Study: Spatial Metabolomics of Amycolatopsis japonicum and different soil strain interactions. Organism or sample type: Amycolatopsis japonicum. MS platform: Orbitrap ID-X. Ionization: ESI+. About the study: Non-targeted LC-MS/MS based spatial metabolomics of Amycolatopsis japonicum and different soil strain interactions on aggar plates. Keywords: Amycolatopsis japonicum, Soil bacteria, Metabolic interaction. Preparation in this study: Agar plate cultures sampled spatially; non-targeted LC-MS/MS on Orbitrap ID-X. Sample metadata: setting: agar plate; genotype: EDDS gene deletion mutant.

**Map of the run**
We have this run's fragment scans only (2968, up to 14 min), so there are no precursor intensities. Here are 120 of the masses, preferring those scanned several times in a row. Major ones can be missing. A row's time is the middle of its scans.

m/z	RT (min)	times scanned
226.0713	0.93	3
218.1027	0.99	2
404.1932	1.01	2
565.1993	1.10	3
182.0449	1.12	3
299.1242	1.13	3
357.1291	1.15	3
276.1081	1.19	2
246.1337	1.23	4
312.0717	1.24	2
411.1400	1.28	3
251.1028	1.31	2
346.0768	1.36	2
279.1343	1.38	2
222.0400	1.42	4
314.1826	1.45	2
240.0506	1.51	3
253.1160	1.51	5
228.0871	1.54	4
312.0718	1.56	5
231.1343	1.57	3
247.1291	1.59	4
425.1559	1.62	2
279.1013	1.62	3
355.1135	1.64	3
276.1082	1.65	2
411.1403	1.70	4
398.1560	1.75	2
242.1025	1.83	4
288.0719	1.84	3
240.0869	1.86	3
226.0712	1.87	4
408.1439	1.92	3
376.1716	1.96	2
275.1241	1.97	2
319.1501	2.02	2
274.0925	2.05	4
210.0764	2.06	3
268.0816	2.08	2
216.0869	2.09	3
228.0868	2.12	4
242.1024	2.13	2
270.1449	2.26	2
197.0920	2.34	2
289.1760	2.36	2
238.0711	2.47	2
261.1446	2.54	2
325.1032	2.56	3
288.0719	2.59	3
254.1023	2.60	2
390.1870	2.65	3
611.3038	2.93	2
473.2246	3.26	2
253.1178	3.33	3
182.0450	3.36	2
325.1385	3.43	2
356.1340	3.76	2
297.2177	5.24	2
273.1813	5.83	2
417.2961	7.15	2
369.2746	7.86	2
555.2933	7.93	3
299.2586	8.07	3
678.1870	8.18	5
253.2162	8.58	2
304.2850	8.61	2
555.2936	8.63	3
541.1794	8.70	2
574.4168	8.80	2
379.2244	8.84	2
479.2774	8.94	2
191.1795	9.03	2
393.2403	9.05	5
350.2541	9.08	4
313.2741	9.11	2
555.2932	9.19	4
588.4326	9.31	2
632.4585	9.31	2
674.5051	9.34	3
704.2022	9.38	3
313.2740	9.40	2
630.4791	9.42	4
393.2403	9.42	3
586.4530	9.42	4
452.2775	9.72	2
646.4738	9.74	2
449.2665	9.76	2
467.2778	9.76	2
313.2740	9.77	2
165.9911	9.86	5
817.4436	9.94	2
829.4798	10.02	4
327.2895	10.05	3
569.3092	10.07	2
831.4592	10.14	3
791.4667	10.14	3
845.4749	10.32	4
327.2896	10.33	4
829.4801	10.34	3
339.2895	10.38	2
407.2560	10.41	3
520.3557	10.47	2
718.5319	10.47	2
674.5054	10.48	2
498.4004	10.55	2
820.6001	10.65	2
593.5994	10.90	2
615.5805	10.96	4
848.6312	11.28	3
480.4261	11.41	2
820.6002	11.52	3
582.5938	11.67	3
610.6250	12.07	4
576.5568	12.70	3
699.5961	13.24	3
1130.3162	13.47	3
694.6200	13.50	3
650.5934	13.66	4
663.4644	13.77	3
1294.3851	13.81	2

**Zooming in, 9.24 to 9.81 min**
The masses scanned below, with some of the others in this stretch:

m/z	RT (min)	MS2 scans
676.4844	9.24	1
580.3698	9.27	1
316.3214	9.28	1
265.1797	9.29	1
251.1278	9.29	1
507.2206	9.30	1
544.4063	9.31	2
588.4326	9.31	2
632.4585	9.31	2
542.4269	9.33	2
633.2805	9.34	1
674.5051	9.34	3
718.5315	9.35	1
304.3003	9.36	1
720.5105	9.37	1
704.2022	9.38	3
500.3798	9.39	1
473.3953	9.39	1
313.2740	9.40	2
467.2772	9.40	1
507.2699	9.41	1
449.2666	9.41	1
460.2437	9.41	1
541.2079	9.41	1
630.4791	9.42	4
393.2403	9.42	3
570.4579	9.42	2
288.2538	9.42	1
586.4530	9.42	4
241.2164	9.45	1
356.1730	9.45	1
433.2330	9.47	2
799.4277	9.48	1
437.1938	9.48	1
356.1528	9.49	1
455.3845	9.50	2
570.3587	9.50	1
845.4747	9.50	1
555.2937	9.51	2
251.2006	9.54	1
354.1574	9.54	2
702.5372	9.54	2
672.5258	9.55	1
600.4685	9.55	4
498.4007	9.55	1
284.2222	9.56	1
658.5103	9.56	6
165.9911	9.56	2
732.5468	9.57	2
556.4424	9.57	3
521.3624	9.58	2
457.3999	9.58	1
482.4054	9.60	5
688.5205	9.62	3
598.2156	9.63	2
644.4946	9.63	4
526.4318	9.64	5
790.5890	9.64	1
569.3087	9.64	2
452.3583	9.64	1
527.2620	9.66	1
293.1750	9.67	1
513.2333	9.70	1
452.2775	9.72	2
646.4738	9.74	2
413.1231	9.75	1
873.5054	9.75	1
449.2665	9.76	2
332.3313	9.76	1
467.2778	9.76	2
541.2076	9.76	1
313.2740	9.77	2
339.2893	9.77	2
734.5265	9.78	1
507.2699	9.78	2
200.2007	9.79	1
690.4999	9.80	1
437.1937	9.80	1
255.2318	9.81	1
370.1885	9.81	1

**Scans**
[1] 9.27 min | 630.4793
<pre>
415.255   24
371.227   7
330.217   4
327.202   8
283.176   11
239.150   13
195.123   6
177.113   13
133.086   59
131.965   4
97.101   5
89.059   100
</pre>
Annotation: Likely formula C31H64O11 ([M+NH4]+, ion C31H68NO11+).
Possible structures for C31H64O11 [M+NH4]+ (probability):
  0.35 CCCCCCCCCCCOCCOCCOCCOCCOCCOCCOCCOCCOCCOCCO
  0.07 CCCCCC(CCCCC)OCCOCCOCCOCCOCCOCCOCCOCCOCCOCCO
  0.58 something else

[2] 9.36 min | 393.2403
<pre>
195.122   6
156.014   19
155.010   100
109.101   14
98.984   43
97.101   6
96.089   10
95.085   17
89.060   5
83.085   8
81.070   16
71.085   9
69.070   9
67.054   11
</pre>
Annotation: Composition C19H38O6P+; not identified further. Class: Glycerophospholipids.

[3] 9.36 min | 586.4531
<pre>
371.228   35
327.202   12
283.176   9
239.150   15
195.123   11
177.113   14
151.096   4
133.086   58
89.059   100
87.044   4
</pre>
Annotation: Likely formula C29H60O10 ([M+NH4]+, ion C29H64NO10+).

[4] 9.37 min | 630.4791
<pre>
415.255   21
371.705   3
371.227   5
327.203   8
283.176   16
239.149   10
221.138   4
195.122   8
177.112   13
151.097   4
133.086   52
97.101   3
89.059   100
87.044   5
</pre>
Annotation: Likely formula C31H64O11 ([M+NH4]+, ion C31H68NO11+).
Possible structures for C31H64O11 [M+NH4]+ (probability):
  0.35 CCCCCCCCCCCOCCOCCOCCOCCOCCOCCOCCOCCOCCOCCO
  0.07 CCCCCC(CCCCC)OCCOCCOCCOCCOCCOCCOCCOCCOCCOCCO
  0.58 something else

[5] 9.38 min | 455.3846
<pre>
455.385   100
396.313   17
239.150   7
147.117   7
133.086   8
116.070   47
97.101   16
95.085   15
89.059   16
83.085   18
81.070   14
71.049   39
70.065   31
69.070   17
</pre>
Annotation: Best ion formula, uncertain: C26H51N2O4+. Another ion of the same compound would help confirm this.

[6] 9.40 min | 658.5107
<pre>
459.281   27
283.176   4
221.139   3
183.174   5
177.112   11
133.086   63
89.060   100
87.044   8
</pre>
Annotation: Likely formula C33H68O11 ([M+NH4]+, ion C33H72NO11+). Class: Organooxygen compounds.
Possible structures for C33H68O11 [M+NH4]+ (probability):
  0.23 C13-Alcohol-10-ethoxylate, CCCCCCCCCCCCCOCCOCCOCCOCCOCCOCCOCCOCCOCCOCCO
  0.20 CCCCCCCCCCCC(C)OCCOCCOCCOCCOCCOCCOCCOCCOCCOCCO
  0.05 CC(C)CCCCCCCCCCOCCOCCOCCOCCOCCOCCOCCOCCOCCOCCO
  0.52 something else

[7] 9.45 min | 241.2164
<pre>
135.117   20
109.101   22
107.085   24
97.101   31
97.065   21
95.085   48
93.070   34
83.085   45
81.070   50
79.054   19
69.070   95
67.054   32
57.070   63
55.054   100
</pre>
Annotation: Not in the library, but it fragments like FA 14:1 offset by +14.0157 = +CH2. So [M+H]+ of C15H28O2. Probably one more CH2 (methylated form or homolog); the site is not known.

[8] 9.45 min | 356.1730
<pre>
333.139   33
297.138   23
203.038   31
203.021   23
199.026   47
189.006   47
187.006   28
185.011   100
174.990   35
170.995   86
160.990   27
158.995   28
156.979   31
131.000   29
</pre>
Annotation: Reads as metal adduct ion.

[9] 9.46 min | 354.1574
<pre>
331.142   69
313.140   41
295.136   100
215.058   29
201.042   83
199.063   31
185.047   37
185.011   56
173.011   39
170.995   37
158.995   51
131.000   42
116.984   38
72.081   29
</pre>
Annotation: By mass alone: 72.081 C4H10N+.

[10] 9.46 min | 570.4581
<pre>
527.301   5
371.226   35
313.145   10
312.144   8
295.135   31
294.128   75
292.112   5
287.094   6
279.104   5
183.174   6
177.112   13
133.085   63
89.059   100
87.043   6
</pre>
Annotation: Best ion formula, uncertain: C29H64NO9+.

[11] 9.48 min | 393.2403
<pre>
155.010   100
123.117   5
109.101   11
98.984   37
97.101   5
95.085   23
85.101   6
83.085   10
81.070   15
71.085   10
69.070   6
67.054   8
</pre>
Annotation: Composition C19H38O6P+; not identified further. Class: Glycerophospholipids.

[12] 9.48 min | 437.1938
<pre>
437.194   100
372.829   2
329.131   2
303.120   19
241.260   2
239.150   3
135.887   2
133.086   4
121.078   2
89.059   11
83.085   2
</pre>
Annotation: Best ion formula, uncertain: C24H30NaO6+.
Possible structures for C24H30O6 [M+Na]+ (probability):
  0.30 Dimethyldibenzylidene sorbitol, Cc1ccc(C2OC3COC(c4ccc(C)c(C)c4)OC3C(C(O)CO)O2)cc1C
  0.70 something else

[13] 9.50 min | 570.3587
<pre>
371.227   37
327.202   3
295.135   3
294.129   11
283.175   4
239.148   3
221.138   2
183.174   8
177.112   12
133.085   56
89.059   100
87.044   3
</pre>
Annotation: By mass alone: 133.085 C6H13O3+, 89.059 C4H9O2+.

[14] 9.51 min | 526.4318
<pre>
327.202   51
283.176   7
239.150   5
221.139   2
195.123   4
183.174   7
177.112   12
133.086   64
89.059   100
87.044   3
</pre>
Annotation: Likely formula C27H56O8 ([M+NH4]+, ion C27H60NO8+). Class: Organooxygen compounds.
Possible structures for C27H56O8 [M+NH4]+ (probability):
  0.19 CCCCCCCCCCCCCOCCOCCOCCOCCOCCOCCOCCO
  0.10 CCCCCCCCCCCC(C)OCCOCCOCCOCCOCCOCCOCCO (in silico)
  0.71 something else

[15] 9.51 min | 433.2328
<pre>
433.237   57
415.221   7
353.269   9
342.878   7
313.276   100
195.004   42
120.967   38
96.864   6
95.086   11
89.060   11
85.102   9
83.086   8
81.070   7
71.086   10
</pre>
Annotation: By mass alone: 95.086 C7H11+, 89.060 C4H9O2+, 85.102 C6H13+, 83.086 C6H11+, 71.086 C5H11+.

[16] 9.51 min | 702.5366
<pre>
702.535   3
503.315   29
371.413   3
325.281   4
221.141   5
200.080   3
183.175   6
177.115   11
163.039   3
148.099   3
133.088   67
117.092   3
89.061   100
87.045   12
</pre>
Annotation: Best ion formula, uncertain: C35H76NO12+.

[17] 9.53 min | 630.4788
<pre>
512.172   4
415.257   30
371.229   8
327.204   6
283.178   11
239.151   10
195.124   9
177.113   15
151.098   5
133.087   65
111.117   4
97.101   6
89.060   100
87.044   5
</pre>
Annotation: Best ion formula, uncertain: C31H68NO11+. The call may need more than this one scan.
Possible structures for C31H64O11 [M+NH4]+ (probability):
  0.28 CCCCCCCCCCCOCCOCCOCCOCCOCCOCCOCCOCCOCCOCCO
  0.72 something else

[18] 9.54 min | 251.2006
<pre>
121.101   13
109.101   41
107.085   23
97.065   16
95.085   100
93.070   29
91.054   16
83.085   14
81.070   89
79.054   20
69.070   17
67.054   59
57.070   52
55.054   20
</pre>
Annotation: Composition C16H27O2+; not identified further. Class: Fatty Acyls.

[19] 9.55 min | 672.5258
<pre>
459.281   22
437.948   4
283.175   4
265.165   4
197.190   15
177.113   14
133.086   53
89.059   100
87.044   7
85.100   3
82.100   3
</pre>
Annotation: Likely formula C34H70O11 ([M+NH4]+, ion C34H74NO11+). Class: Organooxygen compounds.
Possible structures for C34H70O11 [M+NH4]+ (probability):
  0.28 CCCCCCCCCCCCCCOCCOCCOCCOCCOCCOCCOCCOCCOCCOCCO
  0.05 CCCCCCCCCCCCC(C)OCCOCCOCCOCCOCCOCCOCCOCCOCCOCCO (in silico)
  0.67 something else

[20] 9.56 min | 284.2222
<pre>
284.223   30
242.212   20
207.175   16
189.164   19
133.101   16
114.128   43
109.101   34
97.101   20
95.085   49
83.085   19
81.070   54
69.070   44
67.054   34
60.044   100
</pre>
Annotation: Composition C16H30NO3+; not identified further.

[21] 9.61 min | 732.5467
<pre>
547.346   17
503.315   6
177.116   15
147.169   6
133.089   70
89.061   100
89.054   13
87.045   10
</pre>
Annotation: Composition C36H78NO13+; not identified further. This scan alone may not settle the call. Some main peaks are unassigned, so the spectrum may be mixed.

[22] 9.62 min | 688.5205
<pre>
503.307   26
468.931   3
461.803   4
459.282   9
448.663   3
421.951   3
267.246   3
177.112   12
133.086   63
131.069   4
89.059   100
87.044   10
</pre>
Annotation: Likely formula C34H70O12 ([M+NH4]+, ion C34H74NO12+). Class: Organooxygen compounds.
Possible structures for C34H70O12 [M+NH4]+ (probability):
  0.36 CCCCCCCCCCCCOCCOCCOCCOCCOCCOCCOCCOCCOCCOCCOCCO
  0.04 CCCCCCCCCCC(C)OCCOCCOCCOCCOCCOCCOCCOCCOCCOCCOCCO (in silico)
  0.60 something else

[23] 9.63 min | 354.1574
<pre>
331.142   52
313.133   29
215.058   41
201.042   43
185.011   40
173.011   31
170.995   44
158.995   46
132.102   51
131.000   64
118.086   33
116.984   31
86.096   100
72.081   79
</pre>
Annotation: Reads as metal adduct ion.

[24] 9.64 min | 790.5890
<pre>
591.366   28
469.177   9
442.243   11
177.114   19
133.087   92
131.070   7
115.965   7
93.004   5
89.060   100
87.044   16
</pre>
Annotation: Best ion formula, uncertain: C39H84NO14+. The call may need more than this one scan.
Possible structures for C39H80O14 [M+NH4]+ (probability):
  0.14 CCCCCCCCCCCCCOCCOCCOCCOCCOCCOCCOCCOCCOCCOCCOCCOCCOCCO
  0.03 CC(C)CCCCCCCCCCOCCOCCOCCOCCOCCOCCOCCOCCOCCOCCOCCOCCOCCO
  0.83 something else

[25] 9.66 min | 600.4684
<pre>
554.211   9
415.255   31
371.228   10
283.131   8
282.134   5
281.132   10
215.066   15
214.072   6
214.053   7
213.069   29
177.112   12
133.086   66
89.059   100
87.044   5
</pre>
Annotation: [M+NH4]+ of C30H62O10: Polidocanol, CCCCCCCCCCCCOCCOCCOCCOCCOCCOCCOCCOCCOCCO, or an isomer much like it. Class: Organooxygen compounds.
Possible structures for C30H62O10 [M+NH4]+ (probability):
  0.40 Polidocanol, CCCCCCCCCCCCOCCOCCOCCOCCOCCOCCOCCOCCOCCO
  0.60 something else

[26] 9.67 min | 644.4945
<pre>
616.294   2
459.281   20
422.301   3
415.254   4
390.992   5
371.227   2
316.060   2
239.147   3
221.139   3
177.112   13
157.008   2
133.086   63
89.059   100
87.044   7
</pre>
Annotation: Likely formula C32H66O11 ([M+NH4]+, ion C32H70NO11+). Class: Organooxygen compounds.
Possible structures for C32H66O11 [M+NH4]+ (probability):
  0.37 CCCCCCCCCCCCOCCOCCOCCOCCOCCOCCOCCOCCOCCOCCO
  0.06 CC(C)CC(C)CC(CC(C)C)OCCOCCOCCOCCOCCOCCOCCOCCOCCOCCO
  0.04 CCCCCCCCCCC(C)OCCOCCOCCOCCOCCOCCOCCOCCOCCOCCO (in silico)
  0.53 something else

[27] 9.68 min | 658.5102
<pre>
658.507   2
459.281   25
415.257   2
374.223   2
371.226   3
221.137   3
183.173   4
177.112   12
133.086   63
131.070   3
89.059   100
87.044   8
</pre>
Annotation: Likely formula C33H68O11 ([M+NH4]+, ion C33H72NO11+). Class: Organooxygen compounds.
Possible structures for C33H68O11 [M+NH4]+ (probability):
  0.23 C13-Alcohol-10-ethoxylate, CCCCCCCCCCCCCOCCOCCOCCOCCOCCOCCOCCOCCOCCOCCO
  0.20 CCCCCCCCCCCC(C)OCCOCCOCCOCCOCCOCCOCCOCCOCCOCCO
  0.05 CC(C)CCCCCCCCCCOCCOCCOCCOCCOCCOCCOCCOCCOCCOCCO
  0.52 something else

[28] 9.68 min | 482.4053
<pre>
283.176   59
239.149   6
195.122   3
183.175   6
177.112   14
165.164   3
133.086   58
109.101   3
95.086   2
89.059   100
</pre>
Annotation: Likely formula C25H52O7 ([M+NH4]+, ion C25H56NO7+). Class: Organooxygen compounds.
Possible structures for C25H52O7 [M+NH4]+ (probability):
  0.27 CCCCCCCCCCCCCOCCOCCOCCOCCOCCOCCO
  0.08 CCCCCCCCCCCC(C)OCCOCCOCCOCCOCCOCCO (in silico)
  0.65 something else

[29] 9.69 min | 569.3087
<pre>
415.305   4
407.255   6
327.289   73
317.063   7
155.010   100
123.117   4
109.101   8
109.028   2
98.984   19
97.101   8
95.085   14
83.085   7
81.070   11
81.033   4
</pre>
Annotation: A weak lead: LPI 17:0, C26H51O12P, [M+H-H2O]+.

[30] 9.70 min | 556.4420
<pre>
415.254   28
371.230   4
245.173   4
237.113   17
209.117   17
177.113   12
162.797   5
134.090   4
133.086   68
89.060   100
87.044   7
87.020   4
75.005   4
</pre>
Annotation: Tentatively Octaethylene glycol monododecyl ether, CCCCCCCCCCCCOCCOCCOCCOCCOCCOCCOCCOCCO or a related isomer (C28H58O9, [M+NH4]+). Class: Organooxygen compounds.

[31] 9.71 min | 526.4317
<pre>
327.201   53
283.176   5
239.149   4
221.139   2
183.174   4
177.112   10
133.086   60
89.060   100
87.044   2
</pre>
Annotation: Likely formula C27H56O8 ([M+NH4]+, ion C27H60NO8+). Class: Organooxygen compounds.
Possible structures for C27H56O8 [M+NH4]+ (probability):
  0.19 CCCCCCCCCCCCCOCCOCCOCCOCCOCCOCCOCCO
  0.10 CCCCCCCCCCCC(C)OCCOCCOCCOCCOCCOCCOCCO (in silico)
  0.71 something else

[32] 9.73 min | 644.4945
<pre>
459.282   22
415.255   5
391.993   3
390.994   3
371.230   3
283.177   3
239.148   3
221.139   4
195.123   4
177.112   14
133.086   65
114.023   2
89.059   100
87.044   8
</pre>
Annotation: Likely formula C32H66O11 ([M+NH4]+, ion C32H70NO11+). Class: Organooxygen compounds.
Possible structures for C32H66O11 [M+NH4]+ (probability):
  0.37 CCCCCCCCCCCCOCCOCCOCCOCCOCCOCCOCCOCCOCCOCCO
  0.06 CC(C)CC(C)CC(CC(C)C)OCCOCCOCCOCCOCCOCCOCCOCCOCCOCCO
  0.04 CCCCCCCCCCC(C)OCCOCCOCCOCCOCCOCCOCCOCCOCCOCCO (in silico)
  0.53 something else

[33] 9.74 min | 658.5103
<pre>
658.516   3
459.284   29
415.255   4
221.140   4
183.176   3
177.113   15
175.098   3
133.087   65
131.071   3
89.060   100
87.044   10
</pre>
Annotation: Composition C33H72NO11+; not identified further. Class: Organooxygen compounds. This scan alone may not settle the call.
Possible structures for C33H68O11 [M+NH4]+ (probability):
  0.17 CCCCCCCCCCCC(C)OCCOCCOCCOCCOCCOCCOCCOCCOCCOCCO
  0.13 C13-Alcohol-10-ethoxylate, CCCCCCCCCCCCCOCCOCCOCCOCCOCCOCCOCCOCCOCCOCCO
  0.70 something else

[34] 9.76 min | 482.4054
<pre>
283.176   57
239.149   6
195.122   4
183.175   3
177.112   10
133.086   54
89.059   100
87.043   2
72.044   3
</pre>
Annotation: Likely formula C25H52O7 ([M+NH4]+, ion C25H56NO7+). Class: Organooxygen compounds.
Possible structures for C25H52O7 [M+NH4]+ (probability):
  0.27 CCCCCCCCCCCCCOCCOCCOCCOCCOCCOCCO
  0.08 CCCCCCCCCCCC(C)OCCOCCOCCOCCOCCOCCO (in silico)
  0.65 something else

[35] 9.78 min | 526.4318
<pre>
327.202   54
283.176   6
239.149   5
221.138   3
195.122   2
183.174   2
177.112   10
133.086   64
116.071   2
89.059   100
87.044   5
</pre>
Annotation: Likely formula C27H56O8 ([M+NH4]+, ion C27H60NO8+). Class: Organooxygen compounds.
Possible structures for C27H56O8 [M+NH4]+ (probability):
  0.19 CCCCCCCCCCCCCOCCOCCOCCOCCOCCOCCOCCO
  0.10 CCCCCCCCCCCC(C)OCCOCCOCCOCCOCCOCCOCCO (in silico)
  0.71 something else

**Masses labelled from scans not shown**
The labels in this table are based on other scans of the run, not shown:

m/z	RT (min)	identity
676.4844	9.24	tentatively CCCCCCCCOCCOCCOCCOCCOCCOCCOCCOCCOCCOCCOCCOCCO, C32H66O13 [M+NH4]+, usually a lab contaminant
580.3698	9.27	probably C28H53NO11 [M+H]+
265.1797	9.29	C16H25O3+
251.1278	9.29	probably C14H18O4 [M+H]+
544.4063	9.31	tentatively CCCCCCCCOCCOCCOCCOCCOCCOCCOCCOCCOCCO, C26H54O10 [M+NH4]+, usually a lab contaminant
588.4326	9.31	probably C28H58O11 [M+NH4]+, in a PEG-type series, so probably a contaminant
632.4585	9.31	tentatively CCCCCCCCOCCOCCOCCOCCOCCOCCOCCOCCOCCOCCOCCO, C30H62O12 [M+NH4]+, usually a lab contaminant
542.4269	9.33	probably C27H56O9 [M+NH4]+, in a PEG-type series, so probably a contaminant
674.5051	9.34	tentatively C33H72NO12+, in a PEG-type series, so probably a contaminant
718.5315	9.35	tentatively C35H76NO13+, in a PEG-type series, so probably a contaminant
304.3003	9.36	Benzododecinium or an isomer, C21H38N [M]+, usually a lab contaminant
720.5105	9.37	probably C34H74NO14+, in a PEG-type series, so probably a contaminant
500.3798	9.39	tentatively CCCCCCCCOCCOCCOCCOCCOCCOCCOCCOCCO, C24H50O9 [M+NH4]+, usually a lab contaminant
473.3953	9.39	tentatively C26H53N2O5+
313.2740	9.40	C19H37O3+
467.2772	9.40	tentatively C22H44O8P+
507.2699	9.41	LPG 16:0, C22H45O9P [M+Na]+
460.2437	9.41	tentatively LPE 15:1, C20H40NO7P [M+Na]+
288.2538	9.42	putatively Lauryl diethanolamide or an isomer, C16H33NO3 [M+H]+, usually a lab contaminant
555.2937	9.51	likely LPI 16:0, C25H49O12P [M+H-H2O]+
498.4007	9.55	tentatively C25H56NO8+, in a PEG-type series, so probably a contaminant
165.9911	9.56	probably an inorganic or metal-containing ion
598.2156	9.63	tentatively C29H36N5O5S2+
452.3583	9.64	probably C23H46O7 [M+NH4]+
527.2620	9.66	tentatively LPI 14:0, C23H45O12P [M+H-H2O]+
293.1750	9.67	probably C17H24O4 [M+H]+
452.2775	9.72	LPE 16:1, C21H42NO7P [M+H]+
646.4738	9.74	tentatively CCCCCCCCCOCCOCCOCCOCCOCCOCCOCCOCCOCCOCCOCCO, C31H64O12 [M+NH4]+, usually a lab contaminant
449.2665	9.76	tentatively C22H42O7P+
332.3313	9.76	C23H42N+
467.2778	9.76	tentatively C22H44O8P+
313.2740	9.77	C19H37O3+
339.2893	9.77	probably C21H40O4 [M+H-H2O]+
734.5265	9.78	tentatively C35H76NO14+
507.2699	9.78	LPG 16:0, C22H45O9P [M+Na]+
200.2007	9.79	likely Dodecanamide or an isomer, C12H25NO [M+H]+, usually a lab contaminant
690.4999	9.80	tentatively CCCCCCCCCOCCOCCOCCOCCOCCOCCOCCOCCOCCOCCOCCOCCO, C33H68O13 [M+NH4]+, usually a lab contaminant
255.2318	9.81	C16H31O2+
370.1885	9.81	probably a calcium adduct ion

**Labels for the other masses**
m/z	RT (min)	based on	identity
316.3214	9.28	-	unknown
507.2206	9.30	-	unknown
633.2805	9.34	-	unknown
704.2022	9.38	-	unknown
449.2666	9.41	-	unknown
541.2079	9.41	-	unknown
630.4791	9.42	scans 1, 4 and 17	probably C31H64O11 [M+NH4]+, in a PEG-type series, so probably a contaminant
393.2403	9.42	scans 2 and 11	C19H38O6P+
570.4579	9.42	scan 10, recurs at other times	tentatively C29H64NO9+ (perhaps background, or a peak's tail)
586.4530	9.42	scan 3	probably C29H60O10 [M+NH4]+, in a PEG-type series, so probably a contaminant
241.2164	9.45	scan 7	probably C15H28O2 [M+H]+
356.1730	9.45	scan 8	probably a metal adduct ion
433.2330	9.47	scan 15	unknown
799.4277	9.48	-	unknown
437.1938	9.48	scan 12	tentatively C24H30NaO6+
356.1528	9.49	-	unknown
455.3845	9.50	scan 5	tentatively C26H51N2O4+
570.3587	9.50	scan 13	unknown
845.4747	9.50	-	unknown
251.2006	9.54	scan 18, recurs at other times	C16H27O2+ (perhaps background, or a peak's tail)
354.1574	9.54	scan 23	probably a metal adduct ion
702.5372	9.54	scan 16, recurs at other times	tentatively C35H76NO12+ (perhaps background, or a peak's tail)
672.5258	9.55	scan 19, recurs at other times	probably C34H70O11 [M+NH4]+ (perhaps background, or a peak's tail)
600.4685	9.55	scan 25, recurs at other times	Polidocanol or an isomer, C30H62O10 [M+NH4]+, usually a lab contaminant (perhaps background, or a peak's tail)
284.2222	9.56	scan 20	C16H30NO3+
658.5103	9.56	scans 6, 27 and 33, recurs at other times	probably C33H68O11 [M+NH4]+ (perhaps background, or a peak's tail)
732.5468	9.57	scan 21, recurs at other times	probably C36H78NO13+ (the spectrum may be mixed) (perhaps background, or a peak's tail)
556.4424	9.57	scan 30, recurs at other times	tentatively Octaethylene glycol monododecyl ether or an isomer, C28H58O9 [M+NH4]+, usually a lab contaminant (perhaps background, or a peak's tail)
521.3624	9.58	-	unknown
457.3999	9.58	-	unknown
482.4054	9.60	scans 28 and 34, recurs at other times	probably C25H52O7 [M+NH4]+ (perhaps background, or a peak's tail)
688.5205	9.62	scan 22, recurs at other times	probably C34H70O12 [M+NH4]+ (perhaps background, or a peak's tail)
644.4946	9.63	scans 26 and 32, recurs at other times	probably C32H66O11 [M+NH4]+ (perhaps background, or a peak's tail)
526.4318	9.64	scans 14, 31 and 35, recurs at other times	probably C27H56O8 [M+NH4]+ (perhaps background, or a peak's tail)
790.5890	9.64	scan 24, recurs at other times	tentatively C39H84NO14+ (perhaps background, or a peak's tail)
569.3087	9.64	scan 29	tentatively LPI 17:0, C26H51O12P [M+H-H2O]+
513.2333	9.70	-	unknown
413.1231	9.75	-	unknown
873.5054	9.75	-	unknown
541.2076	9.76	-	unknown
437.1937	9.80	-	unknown